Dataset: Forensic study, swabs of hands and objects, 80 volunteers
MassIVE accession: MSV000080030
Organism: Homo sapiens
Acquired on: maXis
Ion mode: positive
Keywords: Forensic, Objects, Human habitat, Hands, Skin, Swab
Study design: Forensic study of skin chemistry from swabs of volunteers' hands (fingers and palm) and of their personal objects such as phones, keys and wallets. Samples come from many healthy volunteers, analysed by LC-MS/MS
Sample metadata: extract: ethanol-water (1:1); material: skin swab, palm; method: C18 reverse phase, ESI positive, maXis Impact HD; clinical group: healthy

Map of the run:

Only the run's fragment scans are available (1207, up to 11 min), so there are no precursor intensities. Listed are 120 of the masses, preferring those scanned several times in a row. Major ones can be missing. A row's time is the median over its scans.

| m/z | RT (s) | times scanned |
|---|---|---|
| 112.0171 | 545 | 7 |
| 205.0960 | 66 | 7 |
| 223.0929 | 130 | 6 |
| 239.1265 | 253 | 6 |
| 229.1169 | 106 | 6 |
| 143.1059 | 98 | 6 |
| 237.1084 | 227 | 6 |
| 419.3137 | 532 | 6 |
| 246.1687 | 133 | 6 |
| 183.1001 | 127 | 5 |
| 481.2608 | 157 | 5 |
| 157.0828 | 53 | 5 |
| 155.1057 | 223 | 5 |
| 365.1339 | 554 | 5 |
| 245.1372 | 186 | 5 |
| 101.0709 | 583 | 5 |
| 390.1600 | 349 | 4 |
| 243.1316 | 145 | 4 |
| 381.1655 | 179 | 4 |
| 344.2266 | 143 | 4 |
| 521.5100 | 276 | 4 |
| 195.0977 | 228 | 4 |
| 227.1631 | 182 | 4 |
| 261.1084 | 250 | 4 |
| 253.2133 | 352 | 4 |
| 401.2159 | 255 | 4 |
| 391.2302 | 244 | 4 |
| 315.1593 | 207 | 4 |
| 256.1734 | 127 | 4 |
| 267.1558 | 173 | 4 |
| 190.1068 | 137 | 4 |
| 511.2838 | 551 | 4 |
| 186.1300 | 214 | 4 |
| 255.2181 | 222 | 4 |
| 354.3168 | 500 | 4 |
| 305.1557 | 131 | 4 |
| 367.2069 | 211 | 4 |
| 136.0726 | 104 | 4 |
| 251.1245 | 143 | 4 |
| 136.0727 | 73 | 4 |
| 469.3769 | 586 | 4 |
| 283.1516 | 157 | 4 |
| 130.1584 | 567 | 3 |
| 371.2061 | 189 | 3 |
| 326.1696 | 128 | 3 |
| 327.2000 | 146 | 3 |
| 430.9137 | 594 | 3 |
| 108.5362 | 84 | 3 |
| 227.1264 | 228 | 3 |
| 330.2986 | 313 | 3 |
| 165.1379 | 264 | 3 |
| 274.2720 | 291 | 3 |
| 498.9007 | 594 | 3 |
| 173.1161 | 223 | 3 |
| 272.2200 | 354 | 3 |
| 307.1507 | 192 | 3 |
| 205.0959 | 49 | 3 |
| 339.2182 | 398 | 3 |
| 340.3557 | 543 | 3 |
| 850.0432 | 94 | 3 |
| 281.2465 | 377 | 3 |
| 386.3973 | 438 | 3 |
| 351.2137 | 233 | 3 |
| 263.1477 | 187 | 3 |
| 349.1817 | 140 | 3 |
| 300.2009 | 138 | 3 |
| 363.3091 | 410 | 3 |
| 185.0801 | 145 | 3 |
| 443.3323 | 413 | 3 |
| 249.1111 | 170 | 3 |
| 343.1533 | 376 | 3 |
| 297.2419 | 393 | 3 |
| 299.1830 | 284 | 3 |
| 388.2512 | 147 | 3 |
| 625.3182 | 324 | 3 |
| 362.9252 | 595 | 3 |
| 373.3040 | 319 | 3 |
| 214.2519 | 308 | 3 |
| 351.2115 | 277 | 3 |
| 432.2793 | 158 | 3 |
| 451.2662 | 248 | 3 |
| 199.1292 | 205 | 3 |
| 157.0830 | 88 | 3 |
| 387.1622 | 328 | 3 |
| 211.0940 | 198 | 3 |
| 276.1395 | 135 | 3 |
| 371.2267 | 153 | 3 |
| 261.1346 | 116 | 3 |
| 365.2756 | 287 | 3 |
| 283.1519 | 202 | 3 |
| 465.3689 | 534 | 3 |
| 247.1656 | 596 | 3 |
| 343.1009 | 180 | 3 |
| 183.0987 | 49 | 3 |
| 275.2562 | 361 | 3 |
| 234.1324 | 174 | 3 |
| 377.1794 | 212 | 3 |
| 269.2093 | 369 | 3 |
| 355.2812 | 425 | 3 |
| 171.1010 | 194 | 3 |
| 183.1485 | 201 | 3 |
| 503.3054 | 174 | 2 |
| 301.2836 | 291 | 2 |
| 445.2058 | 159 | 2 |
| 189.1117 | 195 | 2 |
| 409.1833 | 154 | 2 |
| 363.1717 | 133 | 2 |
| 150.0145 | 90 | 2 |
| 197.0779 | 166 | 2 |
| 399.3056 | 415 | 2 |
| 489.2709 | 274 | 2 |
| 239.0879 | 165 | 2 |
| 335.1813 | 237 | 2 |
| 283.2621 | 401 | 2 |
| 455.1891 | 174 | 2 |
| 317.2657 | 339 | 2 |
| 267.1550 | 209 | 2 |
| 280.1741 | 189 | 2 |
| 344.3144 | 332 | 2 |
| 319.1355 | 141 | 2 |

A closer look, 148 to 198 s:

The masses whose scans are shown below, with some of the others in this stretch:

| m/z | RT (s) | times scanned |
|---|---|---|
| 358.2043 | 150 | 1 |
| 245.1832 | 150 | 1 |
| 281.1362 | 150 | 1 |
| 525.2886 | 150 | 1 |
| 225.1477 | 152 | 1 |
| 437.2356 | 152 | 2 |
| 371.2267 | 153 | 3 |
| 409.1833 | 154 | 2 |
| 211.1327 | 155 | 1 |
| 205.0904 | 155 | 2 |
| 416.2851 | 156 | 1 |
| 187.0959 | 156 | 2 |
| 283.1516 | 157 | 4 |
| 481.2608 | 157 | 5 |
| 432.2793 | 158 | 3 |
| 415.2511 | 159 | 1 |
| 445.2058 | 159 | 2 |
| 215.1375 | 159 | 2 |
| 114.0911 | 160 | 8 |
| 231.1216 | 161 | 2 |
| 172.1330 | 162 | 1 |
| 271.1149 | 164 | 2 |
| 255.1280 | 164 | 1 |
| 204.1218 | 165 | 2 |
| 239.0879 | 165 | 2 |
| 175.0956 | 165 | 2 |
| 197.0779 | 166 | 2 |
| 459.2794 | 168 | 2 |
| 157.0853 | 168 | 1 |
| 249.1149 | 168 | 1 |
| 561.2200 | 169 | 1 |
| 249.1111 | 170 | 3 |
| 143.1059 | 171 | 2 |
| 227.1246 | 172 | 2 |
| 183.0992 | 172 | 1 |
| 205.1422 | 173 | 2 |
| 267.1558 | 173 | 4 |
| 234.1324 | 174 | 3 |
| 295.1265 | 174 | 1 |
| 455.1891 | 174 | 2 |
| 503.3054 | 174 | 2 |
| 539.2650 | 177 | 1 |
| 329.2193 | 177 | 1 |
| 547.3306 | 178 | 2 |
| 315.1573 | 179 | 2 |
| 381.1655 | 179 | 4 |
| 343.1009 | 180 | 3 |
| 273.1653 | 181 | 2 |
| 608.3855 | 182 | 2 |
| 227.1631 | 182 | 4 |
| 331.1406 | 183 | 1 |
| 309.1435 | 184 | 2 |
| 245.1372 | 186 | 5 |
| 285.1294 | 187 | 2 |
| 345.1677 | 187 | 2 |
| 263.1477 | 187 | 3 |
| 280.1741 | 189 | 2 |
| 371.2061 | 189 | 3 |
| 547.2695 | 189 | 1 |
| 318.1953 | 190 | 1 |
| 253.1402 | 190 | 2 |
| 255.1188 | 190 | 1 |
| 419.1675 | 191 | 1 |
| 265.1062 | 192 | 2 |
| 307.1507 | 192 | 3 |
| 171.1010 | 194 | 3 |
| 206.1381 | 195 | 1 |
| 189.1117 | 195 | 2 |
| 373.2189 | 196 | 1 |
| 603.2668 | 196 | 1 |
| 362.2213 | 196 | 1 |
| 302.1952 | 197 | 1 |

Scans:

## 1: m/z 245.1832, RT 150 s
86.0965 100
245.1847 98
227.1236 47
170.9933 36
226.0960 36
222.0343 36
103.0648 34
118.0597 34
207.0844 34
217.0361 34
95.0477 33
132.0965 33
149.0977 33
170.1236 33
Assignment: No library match. Formula: undetermined.

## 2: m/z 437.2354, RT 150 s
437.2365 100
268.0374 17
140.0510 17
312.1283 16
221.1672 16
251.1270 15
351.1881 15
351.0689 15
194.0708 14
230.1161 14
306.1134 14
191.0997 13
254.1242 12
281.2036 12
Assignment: Best ion formula, uncertain: C18H38NaO10+. This ion alone may not settle the call. Some main peaks are unassigned, so the spectrum may be mixed.

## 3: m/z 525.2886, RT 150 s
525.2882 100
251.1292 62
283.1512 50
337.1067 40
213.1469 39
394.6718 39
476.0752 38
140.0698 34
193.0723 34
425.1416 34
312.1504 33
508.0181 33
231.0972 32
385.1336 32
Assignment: Best ion formula, uncertain: C22H46NaO12+. This ion alone may not settle the call. Some main peaks are unassigned, so the spectrum may be mixed.

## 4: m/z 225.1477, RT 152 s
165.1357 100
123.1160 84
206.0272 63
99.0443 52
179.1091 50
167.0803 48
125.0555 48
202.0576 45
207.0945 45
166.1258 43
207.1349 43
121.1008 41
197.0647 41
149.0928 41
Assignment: Best ion formula, uncertain: C13H21O3+. Some main peaks are unassigned, so the spectrum may be mixed.

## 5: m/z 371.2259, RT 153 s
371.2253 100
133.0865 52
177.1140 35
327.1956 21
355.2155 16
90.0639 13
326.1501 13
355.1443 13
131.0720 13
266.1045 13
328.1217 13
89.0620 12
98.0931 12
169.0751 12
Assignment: Best ion formula, uncertain: C16H35O9+. Some main peaks are unassigned, so the spectrum may be mixed.

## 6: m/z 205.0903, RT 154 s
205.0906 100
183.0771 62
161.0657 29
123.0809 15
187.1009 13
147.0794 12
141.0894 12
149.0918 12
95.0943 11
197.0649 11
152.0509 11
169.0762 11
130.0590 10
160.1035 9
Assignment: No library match. Formula: undetermined. Neutral losses: C2H5NO2 to 130.0590.

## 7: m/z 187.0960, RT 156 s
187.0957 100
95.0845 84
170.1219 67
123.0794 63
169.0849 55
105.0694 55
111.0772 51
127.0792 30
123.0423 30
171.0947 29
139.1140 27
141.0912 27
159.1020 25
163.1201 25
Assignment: Likely formula C9H14O4 ([M+H]+, ion C9H15O4+). Some main peaks are unassigned, so the spectrum may be mixed.

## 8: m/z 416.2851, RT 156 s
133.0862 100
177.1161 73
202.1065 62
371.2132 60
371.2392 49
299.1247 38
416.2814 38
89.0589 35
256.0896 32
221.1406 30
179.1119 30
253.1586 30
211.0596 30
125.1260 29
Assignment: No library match. Formula: undetermined. Fragments with one fitting formula: 133.0862 C6H13O3+, 89.0589 C4H9O2+.

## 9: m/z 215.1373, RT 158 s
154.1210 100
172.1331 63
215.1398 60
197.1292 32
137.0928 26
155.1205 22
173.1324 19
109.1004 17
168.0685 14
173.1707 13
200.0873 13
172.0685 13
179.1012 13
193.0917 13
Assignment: Best ion formula, uncertain: C10H19N2O3+.

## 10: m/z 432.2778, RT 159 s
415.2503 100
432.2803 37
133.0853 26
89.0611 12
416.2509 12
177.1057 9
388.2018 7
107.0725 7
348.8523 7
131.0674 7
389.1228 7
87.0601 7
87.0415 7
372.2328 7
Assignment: Best ion formula, uncertain: C18H42NO10+. This spectrum alone may not be enough to confirm it. Estimated probability 0.70.
Peaks: 133.0853 C6H13O3+; 415.2503 C18H39O10+; 432.2803 C18H42NO10+ (precursor)
Ranked candidates for C18H38O10 [M+NH4]+: 48% Nonaethylene glycol, OCCOCCOCCOCCOCCOCCOCCOCCOCCO; 52% not listed

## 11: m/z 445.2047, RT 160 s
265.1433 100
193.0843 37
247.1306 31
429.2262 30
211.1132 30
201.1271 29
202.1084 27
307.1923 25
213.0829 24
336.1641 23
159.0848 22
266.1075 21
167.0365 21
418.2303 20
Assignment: Best ion formula, uncertain: C21H33O10+. A better scan would help confirm this. Some main peaks are unassigned, so the spectrum may be mixed.

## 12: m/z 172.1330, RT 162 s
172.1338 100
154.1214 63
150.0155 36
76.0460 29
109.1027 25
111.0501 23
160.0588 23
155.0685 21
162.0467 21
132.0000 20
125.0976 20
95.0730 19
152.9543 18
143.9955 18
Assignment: Likely formula C9H17NO2 ([M+H]+, ion C9H18NO2+). Some main peaks are unassigned, so the spectrum may be mixed.

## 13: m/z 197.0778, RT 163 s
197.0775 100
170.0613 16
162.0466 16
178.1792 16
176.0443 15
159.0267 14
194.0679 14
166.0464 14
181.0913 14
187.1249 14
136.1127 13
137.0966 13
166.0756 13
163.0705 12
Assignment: Ion formula C8H14NaO4+; adduct and structure open. This ion alone may not settle the call. Some main peaks are unassigned, so the spectrum may be mixed.

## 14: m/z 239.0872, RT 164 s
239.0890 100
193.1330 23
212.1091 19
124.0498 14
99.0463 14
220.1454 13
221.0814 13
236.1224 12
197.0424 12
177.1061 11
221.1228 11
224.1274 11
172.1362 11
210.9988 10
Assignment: Best ion formula, uncertain: C10H16NaO5+. This ion alone may not settle the call.

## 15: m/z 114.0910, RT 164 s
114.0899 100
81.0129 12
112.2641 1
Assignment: Ion formula C6H12NO+; adduct and structure open. A better scan would help confirm this.

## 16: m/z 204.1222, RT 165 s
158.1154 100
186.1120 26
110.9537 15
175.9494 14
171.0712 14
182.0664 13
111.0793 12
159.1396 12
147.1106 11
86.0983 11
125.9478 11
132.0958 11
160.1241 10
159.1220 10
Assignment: Ion formula C9H18NO4+; adduct and structure open.

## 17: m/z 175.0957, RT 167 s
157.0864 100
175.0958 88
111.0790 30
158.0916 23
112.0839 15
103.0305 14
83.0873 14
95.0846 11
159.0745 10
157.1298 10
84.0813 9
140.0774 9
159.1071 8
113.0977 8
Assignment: Likely formula C8H14O4 ([M+H]+, ion C8H15O4+). Estimated probability 0.87.
Peaks: 95.0846 C7H11+; 111.0790 C7H11O+; 157.0864 C8H13O3+; 175.0958 C8H15O4+ (precursor)

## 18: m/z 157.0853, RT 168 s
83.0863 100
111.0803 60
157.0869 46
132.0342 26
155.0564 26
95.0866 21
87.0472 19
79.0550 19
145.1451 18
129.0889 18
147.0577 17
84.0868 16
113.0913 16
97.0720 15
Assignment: Ion formula C8H13O3+; adduct and structure open.

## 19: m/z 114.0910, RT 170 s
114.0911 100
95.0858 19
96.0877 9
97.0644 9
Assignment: Ion formula C6H12NO+; adduct and structure open.

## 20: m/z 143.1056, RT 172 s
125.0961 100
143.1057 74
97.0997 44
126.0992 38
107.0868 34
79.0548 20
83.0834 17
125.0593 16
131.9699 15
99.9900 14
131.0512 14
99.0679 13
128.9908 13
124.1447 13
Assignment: Ion formula C8H15O2+; adduct and structure open. A better scan would help confirm this.

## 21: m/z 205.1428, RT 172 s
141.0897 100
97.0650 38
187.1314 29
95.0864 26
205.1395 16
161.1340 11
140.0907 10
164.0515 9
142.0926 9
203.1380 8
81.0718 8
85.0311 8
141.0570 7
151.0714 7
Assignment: Likely formula C10H20O4 ([M+H]+, ion C10H21O4+). A better scan would help confirm this. Estimated probability 0.91.
Peaks: 95.0864 C7H11+; 97.0650 C6H9O+; 141.0897 C8H13O2+; 187.1314 C10H19O3+

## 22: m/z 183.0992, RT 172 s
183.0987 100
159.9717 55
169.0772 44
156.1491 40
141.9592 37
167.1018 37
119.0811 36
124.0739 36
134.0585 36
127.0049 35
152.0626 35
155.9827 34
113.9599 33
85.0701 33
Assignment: Best ion formula, uncertain: C8H16NaO3+. A better scan would help confirm this. Some main peaks are unassigned, so the spectrum may be mixed.

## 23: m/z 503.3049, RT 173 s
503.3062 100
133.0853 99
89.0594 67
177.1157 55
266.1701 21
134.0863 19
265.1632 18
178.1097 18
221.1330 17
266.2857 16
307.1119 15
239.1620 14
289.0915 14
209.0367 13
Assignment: [M+H]+ of C22H46O12, probably undecaethylene glycol, OCCOCCOCCOCCOCCOCCOCCOCCOCCOCCOCCO.

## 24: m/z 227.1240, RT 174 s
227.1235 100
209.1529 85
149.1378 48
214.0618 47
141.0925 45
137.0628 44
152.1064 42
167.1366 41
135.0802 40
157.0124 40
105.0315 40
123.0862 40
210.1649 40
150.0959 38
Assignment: Elutes with scan 21, and the two masses fit one molecule, C10H20O4, as [M+H]+ there and [M+Na]+ here. The ion is then C10H20NaO4+.

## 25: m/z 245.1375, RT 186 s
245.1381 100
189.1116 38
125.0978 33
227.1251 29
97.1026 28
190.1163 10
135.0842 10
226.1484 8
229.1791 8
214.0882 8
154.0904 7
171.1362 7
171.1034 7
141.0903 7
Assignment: Ion formula C12H21O5+; adduct and structure open.

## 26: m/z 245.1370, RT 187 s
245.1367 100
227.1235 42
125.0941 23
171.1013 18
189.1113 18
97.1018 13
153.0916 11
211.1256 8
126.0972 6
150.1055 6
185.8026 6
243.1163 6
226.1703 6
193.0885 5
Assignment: Best ion formula, uncertain: C12H21O5+.

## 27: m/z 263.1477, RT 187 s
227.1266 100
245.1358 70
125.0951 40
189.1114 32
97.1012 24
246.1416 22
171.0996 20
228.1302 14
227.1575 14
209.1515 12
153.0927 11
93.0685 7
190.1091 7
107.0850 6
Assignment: A weak lead: MG 9:1;O2, C12H22O6, [M+H]+. A better scan would help confirm this. Estimated probability 0.58.
Peaks: 93.0685 C7H9+; 97.1012 C7H13+; 107.0850 C8H11+; 125.0951 C8H13O+; 189.1114 C9H17O4+; 227.1266 C12H19O4+

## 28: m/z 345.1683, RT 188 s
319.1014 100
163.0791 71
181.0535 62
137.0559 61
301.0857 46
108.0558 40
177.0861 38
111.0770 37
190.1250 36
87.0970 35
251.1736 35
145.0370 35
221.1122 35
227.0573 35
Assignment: Best ion formula, uncertain: C20H25O5+. A better scan would help confirm this. Some main peaks are unassigned, so the spectrum may be mixed.

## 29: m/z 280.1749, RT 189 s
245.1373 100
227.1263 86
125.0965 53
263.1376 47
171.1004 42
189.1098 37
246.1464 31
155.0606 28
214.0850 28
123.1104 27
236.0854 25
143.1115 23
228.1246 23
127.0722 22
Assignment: Appears at about the same time as scan 27, and together they fit one molecule, C12H22O6, as [M+H]+ there and [M+NH4]+ here. So this ion is probably C12H26NO6+.

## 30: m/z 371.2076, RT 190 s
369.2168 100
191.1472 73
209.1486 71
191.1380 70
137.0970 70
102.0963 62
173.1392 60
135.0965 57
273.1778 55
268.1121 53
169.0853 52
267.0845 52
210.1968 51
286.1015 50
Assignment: Best ion formula, uncertain: C19H31O7+. A better scan would help confirm this. Some main peaks are unassigned, so the spectrum may be mixed.

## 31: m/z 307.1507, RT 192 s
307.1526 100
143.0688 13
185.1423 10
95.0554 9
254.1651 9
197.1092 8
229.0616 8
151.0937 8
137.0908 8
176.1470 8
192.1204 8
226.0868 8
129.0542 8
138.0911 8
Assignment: Best ion formula, uncertain: C15H24NaO5+.

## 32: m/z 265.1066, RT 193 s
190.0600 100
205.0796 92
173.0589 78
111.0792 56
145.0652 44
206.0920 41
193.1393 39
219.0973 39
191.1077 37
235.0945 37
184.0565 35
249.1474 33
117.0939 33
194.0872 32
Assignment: Ion formula C14H17O5+; adduct and structure open. Some main peaks are unassigned, so the spectrum may be mixed.

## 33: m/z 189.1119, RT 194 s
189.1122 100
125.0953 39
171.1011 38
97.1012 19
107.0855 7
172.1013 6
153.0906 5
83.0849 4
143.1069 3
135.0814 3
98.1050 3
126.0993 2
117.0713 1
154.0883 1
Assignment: Neutral formula C9H16O4 ([M+H]+); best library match Azelaic acid, SMILES O=C(O)CCCCCCCC(=O)O. In shorthand, FA 9:1;O2.
Peaks: 83.0849 C6H11+; 97.1012 C7H13+; 107.0855 C8H11+; 125.0953 C8H13O+; 143.1069 C8H15O2+; 153.0906 C9H13O2+; 171.1011 C9H15O3+; 189.1122 C9H17O4+ (precursor)

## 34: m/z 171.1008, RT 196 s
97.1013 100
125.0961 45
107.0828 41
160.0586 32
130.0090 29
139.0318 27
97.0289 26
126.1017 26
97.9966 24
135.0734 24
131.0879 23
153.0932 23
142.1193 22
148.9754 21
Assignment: Appears at about the same time as scan 33, and together they fit one molecule, C9H16O4, as [M+H]+ there and [M+H-H2O]+ here. The ion is then C9H15O3+.

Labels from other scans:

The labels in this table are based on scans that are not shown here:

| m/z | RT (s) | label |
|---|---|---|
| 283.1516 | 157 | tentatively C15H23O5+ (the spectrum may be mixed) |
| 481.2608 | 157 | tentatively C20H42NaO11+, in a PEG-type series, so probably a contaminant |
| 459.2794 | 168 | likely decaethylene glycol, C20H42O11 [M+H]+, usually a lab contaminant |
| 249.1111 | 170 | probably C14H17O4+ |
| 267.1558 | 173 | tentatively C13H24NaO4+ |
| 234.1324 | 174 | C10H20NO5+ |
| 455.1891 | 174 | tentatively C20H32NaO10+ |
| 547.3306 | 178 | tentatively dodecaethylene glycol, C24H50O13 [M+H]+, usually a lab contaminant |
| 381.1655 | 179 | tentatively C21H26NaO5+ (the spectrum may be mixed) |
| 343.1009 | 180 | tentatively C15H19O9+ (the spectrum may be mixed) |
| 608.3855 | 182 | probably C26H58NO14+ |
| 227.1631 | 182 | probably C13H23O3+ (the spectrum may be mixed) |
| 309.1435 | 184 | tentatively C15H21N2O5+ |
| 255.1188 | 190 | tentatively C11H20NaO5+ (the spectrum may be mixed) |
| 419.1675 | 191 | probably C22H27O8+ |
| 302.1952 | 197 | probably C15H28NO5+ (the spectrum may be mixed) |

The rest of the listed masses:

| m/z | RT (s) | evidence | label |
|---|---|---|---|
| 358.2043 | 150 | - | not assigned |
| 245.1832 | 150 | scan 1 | not assigned |
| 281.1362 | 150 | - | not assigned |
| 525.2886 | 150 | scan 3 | tentatively C22H46NaO12+ (the spectrum may be mixed), in a PEG-type series, so probably a contaminant |
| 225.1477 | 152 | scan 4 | tentatively C13H21O3+ (the spectrum may be mixed) |
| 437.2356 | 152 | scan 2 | tentatively C18H38NaO10+ (the spectrum may be mixed), in a PEG-type series, so probably a contaminant |
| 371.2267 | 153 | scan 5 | tentatively C16H35O9+ (the spectrum may be mixed), in a PEG-type series, so probably a contaminant |
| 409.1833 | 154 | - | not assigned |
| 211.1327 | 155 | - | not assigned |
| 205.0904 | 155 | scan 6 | not assigned |
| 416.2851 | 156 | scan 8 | not assigned |
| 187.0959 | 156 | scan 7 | probably C9H14O4 [M+H]+ (the spectrum may be mixed) |
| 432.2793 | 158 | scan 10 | tentatively C18H42NO10+, in a PEG-type series, so probably a contaminant |
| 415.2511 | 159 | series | likely an ethoxylated polymer, one of a series 44.026 Da apart in neutral mass |
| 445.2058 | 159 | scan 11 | tentatively C21H33O10+ (the spectrum may be mixed) |
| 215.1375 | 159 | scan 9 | tentatively C10H19N2O3+ |
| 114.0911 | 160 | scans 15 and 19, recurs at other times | probably C6H12NO+ (perhaps background, or a peak's tail) |
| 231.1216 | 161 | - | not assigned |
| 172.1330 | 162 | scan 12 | probably C9H17NO2 [M+H]+ (the spectrum may be mixed) |
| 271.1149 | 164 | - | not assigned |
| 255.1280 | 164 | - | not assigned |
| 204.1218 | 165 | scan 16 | probably C9H18NO4+ |
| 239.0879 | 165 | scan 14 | tentatively C10H16NaO5+ |
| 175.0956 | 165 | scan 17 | probably C8H14O4 [M+H]+ |
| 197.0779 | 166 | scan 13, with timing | probably [M+Na]+ of the molecule that gives 175.0956 (C8H14O4) |
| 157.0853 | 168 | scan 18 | probably C8H13O3+ |
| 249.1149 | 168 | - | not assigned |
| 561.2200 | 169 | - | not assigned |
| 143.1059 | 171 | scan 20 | probably C8H15O2+ |
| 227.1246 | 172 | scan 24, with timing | probably [M+Na]+ of the molecule that gives 205.1422 (C10H20O4) |
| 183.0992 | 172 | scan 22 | tentatively C8H16NaO3+ (the spectrum may be mixed) |
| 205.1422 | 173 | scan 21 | probably C10H20O4 [M+H]+ |
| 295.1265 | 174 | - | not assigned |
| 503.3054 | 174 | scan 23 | likely undecaethylene glycol, C22H46O12 [M+H]+, usually a lab contaminant |
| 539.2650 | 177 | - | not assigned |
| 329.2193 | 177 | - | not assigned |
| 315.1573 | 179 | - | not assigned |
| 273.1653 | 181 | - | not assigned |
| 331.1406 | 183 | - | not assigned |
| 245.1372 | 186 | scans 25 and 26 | probably C12H21O5+ |
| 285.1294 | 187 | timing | probably [M+Na]+ of the molecule that gives 263.1477 (tentatively MG 9:1;O2) |
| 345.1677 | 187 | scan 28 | tentatively C20H25O5+ (the spectrum may be mixed) |
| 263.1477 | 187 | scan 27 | tentatively MG 9:1;O2, C12H22O6 [M+H]+ |
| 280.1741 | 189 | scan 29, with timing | probably [M+NH4]+ of the molecule that gives 263.1477 (tentatively MG 9:1;O2) |
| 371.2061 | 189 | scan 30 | tentatively C19H31O7+ (the spectrum may be mixed) |
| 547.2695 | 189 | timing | probably [2M+Na]+ of the molecule that gives 263.1477 (tentatively MG 9:1;O2) |
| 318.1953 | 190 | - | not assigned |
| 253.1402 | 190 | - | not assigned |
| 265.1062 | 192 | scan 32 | probably C14H17O5+ (the spectrum may be mixed) |
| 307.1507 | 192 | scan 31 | tentatively C15H24NaO5+ |
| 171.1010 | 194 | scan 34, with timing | probably [M+H-H2O]+ of the molecule that gives 189.1117 (putatively Azelaic acid) |
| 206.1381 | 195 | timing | probably [M+NH4]+ of the molecule that gives 189.1117 (putatively Azelaic acid) |
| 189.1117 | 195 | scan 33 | putatively Azelaic acid, C9H16O4 [M+H]+ |
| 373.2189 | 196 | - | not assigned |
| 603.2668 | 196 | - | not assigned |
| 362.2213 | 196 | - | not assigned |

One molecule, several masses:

- At 165 s, 2 masses probably come from one molecule, C8H14O4: 175.0956 [M+H]+ and 197.0779 [M+Na]+.
- At 173 s, 2 masses probably come from one molecule, C10H20O4: 205.1422 [M+H]+ and 227.1246 [M+Na]+.
- At 187 s, 4 masses probably come from one molecule, tentatively MG 9:1;O2 (C12H22O6): 263.1477 [M+H]+, 285.1294 [M+Na]+, 280.1741 [M+NH4]+ and 547.2695 [2M+Na]+.
- At 195 s, 3 masses probably come from one molecule, putatively Azelaic acid (C9H16O4): 189.1117 [M+H]+, 206.1381 [M+NH4]+ and 171.1010 [M+H-H2O]+.